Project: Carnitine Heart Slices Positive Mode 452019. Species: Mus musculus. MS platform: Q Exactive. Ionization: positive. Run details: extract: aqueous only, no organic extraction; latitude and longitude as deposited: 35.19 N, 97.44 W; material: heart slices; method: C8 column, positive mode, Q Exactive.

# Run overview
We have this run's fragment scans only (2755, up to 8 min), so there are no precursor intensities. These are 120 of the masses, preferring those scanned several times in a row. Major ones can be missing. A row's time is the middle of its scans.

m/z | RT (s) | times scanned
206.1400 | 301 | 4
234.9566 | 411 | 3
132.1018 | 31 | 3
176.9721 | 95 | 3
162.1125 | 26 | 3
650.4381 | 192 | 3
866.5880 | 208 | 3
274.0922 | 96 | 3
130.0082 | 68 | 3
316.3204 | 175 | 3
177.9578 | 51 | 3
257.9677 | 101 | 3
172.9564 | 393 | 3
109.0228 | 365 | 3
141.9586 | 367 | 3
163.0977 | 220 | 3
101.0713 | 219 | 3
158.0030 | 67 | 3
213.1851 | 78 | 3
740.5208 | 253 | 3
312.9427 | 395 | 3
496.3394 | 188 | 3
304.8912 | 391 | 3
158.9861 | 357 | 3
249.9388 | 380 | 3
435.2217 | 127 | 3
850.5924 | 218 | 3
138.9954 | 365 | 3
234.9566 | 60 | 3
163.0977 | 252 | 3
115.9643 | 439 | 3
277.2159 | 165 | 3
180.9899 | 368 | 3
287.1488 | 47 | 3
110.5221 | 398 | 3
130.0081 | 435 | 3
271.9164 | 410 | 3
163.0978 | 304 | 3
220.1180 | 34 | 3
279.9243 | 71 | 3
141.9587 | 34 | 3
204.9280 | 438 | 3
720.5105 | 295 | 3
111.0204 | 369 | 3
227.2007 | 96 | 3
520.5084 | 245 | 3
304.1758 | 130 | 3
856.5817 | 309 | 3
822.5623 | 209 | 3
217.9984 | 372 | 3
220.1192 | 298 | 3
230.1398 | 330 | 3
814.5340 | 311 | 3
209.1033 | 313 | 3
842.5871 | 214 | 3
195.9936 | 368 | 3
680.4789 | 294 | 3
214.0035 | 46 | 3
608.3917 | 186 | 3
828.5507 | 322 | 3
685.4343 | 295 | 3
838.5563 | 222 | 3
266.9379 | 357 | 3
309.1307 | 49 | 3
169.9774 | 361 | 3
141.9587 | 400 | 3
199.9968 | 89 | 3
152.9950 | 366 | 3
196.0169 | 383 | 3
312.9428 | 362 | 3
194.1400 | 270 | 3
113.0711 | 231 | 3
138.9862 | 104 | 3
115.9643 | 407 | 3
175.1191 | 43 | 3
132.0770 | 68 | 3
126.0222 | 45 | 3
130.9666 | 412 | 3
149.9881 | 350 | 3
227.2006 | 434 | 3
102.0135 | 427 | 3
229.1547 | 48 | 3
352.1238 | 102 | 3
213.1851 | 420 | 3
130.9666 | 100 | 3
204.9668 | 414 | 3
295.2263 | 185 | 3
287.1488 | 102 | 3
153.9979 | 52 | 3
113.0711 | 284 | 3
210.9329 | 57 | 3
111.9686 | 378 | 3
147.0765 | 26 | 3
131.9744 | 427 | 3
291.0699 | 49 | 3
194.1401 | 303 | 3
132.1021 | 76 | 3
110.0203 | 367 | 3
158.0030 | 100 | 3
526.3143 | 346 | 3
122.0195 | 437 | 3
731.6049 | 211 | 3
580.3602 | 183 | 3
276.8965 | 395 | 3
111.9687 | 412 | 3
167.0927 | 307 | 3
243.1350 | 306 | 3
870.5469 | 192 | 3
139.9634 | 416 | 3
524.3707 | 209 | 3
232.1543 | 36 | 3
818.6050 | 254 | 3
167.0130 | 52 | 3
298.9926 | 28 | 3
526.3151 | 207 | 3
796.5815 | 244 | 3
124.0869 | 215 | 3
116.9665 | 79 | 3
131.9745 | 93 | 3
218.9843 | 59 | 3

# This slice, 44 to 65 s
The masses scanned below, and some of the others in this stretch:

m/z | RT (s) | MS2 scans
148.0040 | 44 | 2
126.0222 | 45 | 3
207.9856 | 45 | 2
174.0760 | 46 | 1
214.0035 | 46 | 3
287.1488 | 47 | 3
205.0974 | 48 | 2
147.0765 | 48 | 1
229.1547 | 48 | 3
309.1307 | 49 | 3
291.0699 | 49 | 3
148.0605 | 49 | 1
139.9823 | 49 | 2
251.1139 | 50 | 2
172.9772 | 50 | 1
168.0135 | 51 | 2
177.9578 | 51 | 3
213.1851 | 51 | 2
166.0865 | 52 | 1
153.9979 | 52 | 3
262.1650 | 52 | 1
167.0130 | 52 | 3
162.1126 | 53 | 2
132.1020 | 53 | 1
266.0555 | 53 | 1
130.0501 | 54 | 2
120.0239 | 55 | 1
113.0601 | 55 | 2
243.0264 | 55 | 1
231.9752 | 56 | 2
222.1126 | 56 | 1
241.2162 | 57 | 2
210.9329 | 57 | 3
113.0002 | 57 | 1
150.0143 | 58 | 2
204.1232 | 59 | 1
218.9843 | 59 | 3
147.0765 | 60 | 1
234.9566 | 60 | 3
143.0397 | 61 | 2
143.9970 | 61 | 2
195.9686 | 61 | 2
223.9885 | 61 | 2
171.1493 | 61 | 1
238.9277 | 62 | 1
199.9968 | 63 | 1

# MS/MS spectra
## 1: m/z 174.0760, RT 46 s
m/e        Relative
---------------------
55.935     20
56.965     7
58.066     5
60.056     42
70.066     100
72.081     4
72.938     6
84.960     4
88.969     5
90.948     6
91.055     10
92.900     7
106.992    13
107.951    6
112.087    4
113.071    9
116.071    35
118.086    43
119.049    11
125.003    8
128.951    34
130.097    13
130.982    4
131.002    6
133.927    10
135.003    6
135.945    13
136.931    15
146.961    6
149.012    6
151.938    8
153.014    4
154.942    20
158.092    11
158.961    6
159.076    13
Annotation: By mass alone: 118.086 C5H12NO2+, 116.071 C5H10NO2+, 113.071 C5H9N2O+, 70.066 C4H8N+, 58.066 C3H8N+. Formula: undetermined. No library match.

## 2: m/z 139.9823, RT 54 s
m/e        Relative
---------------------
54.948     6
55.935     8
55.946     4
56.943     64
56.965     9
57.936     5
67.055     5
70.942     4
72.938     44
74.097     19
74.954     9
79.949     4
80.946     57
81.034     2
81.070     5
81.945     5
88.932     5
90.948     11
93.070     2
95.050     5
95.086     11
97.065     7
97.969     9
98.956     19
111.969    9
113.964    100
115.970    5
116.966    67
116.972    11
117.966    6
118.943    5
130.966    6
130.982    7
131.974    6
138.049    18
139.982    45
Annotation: Likely inorganic or metal-containing ion. (p = 0.80)

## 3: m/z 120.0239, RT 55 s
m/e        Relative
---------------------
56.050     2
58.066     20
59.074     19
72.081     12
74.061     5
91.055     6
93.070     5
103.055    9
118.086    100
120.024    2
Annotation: Formula: undetermined. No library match.

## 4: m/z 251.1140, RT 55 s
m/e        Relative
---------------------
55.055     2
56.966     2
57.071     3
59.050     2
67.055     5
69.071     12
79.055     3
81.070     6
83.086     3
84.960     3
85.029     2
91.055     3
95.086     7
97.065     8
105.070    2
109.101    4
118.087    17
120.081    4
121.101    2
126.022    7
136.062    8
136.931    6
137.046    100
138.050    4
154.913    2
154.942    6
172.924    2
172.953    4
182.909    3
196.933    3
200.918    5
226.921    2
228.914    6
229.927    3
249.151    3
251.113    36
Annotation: By mass alone: 118.087 C5H12NO2+, 97.065 C6H9O+, 95.086 C7H11+, 81.070 C6H9+, 69.071 C5H9+. Ranked ion formulas (unconfirmed): C11H15N4O3+ 0.45. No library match.

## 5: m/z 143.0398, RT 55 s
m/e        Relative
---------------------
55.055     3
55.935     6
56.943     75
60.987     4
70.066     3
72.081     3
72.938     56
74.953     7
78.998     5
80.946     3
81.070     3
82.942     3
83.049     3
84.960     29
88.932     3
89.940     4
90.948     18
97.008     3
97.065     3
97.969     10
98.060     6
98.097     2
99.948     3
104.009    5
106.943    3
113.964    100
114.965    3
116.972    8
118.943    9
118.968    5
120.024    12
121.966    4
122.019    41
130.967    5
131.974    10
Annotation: Likely inorganic or metal-containing ion. This scan alone may not settle the call. (p = 0.78)

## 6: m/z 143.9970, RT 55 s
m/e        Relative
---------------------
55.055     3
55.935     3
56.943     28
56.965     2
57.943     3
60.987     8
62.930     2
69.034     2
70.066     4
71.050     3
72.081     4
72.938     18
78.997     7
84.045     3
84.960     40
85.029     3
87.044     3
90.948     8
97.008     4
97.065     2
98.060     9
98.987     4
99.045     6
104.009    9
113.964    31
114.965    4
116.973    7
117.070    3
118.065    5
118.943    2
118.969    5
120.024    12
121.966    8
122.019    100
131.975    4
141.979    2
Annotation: Likely inorganic or metal-containing ion. This scan alone may not settle the call. (p = 0.78)

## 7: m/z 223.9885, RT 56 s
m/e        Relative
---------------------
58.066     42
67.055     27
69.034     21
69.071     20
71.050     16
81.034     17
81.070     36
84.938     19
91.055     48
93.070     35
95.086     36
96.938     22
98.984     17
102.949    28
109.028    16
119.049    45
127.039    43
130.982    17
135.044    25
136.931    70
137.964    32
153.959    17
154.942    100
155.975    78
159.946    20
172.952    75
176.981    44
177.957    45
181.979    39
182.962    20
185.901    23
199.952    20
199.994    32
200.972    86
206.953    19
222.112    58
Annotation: Likely inorganic or metal-containing ion. This scan alone may not settle the call. (p = 0.78)

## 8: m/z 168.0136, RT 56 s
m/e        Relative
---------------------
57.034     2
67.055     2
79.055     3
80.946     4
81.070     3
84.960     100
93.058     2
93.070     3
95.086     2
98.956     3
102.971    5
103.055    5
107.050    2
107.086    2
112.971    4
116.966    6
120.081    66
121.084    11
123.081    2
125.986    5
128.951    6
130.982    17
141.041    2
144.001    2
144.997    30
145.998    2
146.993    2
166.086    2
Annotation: Formula: undetermined. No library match.

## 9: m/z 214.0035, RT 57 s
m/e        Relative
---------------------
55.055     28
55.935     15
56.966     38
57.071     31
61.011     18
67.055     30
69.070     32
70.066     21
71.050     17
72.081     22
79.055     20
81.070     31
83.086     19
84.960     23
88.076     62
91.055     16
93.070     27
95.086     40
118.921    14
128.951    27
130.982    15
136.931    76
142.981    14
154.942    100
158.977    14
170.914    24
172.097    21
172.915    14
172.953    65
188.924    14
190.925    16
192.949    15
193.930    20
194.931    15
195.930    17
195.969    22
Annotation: Probably not a sample metabolite as such: iron adduct ion, FeC6H10N2O3+. This scan alone may not settle the call. (p = 0.83)

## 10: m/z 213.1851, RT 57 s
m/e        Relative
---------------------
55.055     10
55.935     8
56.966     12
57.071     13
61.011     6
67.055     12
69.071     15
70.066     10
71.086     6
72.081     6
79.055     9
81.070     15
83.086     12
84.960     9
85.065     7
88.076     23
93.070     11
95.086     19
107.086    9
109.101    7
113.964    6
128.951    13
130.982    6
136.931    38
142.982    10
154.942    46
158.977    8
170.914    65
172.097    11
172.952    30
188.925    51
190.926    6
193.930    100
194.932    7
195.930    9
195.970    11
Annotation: Ion formula C13H25O2+; adduct and structure open. This scan alone may not settle the call. Much of the strong signal is not assigned to this ion.

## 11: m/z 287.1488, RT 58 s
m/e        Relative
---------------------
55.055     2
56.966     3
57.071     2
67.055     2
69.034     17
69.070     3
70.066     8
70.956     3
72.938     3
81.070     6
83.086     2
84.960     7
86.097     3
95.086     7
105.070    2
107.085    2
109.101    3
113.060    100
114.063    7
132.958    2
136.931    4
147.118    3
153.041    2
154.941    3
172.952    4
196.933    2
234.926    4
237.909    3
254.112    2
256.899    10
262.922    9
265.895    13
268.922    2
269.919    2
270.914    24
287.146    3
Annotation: Tentatively C=C(C)C(=O)OCCOCCOCCOC(=O)C(=C)C (C14H22O6, [M+H]+). (p = 0.69).
Structure candidates for C14H22O6 [M+H]+, most likely first:
0.69 C=C(C)C(=O)OCCOCCOCCOC(=O)C(=C)C
0.31 not listed

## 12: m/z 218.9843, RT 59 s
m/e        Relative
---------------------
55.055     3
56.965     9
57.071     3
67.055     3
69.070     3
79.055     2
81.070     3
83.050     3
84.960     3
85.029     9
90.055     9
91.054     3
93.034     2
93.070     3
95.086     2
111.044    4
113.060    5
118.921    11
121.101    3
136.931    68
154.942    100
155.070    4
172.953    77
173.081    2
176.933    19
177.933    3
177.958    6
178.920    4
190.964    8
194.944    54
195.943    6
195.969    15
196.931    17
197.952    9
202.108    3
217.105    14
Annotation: Likely inorganic or metal-containing ion. (p = 0.80)

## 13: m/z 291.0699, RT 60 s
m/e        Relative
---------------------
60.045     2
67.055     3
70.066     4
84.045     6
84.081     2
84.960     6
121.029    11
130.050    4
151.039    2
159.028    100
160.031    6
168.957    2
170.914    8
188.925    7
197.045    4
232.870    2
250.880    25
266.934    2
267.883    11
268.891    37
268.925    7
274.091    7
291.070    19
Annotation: Losses from the precursor: C5H8O4 to 159.028. Tentatively Inosine, O=c1nc[nH]c2c1ncn2C1OC(CO)C(O)C1O (C10H12N4O5, [M+Na]+). (p = 0.58).
Structure candidates for C10H12N4O5 [M+Na]+, most likely first:
0.58 Inosine, O=c1nc[nH]c2c1ncn2C1OC(CO)C(O)C1O
0.03 2-(hydroxymethyl)-5-(2-hydroxypurin-9-yl)oxolane-3,4-diol, O=c1nc2c(c[nH]1)ncn2C1OC(CO)C(O)C1O
0.39 not listed

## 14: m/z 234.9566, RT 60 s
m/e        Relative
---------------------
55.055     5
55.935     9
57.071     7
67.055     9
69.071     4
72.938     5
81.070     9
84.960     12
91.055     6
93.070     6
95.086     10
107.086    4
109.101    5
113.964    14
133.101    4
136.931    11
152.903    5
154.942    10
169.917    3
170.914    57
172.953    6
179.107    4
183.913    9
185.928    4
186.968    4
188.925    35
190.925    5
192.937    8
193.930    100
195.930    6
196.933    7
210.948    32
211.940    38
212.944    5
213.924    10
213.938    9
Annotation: Likely inorganic or metal-containing ion. (p = 0.80)

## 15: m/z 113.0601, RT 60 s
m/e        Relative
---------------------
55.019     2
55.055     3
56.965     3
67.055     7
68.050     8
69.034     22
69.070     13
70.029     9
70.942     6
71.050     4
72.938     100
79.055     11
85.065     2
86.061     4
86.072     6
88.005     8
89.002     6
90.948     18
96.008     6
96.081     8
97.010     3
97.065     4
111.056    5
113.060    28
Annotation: Losses from the precursor: CO2 to 69.070. Ion formula C6H9O2+; adduct and structure open. Possibly formed in the source.

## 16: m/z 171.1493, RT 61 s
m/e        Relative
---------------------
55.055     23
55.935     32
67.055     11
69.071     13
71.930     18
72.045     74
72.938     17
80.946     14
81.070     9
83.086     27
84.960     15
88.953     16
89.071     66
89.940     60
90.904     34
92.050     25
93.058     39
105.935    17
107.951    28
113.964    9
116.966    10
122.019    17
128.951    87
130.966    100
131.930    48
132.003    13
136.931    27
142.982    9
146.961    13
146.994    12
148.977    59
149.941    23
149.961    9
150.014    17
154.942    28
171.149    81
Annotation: Tentative composition C9H19N2O+. This scan alone may not settle the call. Much of the strong signal is not assigned to this ion.

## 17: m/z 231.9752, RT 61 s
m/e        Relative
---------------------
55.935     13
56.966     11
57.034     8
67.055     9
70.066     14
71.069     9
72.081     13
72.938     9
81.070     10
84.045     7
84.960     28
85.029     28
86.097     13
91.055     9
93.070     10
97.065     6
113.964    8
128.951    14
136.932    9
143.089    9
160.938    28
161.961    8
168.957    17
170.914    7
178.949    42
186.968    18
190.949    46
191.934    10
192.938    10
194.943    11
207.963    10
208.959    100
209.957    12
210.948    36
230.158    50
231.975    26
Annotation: Likely inorganic or metal-containing ion. This scan alone may not settle the call. (p = 0.78)

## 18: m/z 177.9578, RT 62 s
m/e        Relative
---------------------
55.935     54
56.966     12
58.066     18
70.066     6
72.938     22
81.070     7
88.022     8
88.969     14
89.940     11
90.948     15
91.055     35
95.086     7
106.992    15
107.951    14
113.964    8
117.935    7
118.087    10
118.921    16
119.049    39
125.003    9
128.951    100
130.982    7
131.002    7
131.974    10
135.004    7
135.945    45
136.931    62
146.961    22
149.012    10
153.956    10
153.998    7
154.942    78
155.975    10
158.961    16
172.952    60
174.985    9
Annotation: Formula: undetermined. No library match.

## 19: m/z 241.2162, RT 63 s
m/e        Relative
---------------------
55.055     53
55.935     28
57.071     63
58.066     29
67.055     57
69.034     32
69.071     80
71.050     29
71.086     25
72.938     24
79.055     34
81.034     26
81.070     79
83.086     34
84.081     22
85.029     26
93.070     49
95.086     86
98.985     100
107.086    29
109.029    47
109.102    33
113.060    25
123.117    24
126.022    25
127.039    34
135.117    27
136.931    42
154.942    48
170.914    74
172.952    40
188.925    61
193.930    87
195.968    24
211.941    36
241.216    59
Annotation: By mass alone: 95.086 C7H11+, 81.070 C6H9+, 69.071 C5H9+, 67.055 C5H7+, 57.071 C4H9+. Formula: undetermined. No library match.

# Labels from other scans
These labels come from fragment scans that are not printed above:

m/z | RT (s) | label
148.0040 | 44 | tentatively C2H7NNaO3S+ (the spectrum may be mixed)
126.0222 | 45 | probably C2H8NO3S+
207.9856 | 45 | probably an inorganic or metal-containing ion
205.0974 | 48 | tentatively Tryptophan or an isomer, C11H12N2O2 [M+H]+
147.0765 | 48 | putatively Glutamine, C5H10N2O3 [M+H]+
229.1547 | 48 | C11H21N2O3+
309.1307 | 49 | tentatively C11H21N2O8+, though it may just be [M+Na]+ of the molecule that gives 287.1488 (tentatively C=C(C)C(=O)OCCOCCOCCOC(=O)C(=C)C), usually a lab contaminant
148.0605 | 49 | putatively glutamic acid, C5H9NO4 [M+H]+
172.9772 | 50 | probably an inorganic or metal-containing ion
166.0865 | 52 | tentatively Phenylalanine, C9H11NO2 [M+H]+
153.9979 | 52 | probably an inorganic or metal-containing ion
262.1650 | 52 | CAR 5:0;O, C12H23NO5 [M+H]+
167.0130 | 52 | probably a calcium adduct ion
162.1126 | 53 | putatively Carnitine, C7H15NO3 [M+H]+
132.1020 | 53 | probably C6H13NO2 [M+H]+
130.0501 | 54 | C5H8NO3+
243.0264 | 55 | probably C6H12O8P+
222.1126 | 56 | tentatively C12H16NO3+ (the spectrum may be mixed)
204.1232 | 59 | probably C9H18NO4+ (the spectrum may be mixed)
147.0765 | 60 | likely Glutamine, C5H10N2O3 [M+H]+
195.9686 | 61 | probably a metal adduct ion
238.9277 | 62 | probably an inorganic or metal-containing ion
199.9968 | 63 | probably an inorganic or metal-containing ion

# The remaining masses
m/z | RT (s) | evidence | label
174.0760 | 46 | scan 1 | unknown
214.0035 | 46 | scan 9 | probably an iron adduct ion
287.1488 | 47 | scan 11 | tentatively C=C(C)C(=O)OCCOCCOCCOC(=O)C(=C)C, C14H22O6 [M+H]+, usually a lab contaminant
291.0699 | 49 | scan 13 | tentatively Inosine, C10H12N4O5 [M+Na]+
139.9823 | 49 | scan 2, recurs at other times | probably an inorganic or metal-containing ion (perhaps background, or a peak's tail)
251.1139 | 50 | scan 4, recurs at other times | unknown (perhaps background, or a peak's tail)
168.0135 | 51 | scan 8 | unknown
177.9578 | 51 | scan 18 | unknown
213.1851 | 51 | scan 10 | probably C13H25O2+ (the spectrum may be mixed)
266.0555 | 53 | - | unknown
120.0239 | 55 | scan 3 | unknown
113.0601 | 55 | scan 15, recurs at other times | probably C6H9O2+ (perhaps background, or a peak's tail)
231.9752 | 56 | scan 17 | probably an inorganic or metal-containing ion
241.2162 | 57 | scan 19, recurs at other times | unknown (perhaps background, or a peak's tail)
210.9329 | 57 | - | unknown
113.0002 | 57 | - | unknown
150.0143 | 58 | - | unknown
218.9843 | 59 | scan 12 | probably an inorganic or metal-containing ion
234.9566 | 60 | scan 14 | probably an inorganic or metal-containing ion
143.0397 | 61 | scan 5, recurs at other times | probably an inorganic or metal-containing ion (perhaps background, or a peak's tail)
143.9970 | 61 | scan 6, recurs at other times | probably an inorganic or metal-containing ion (perhaps background, or a peak's tail)
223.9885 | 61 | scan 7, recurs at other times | probably an inorganic or metal-containing ion (perhaps background, or a peak's tail)
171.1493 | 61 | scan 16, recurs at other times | tentatively C9H19N2O+ (the spectrum may be mixed) (perhaps background, or a peak's tail)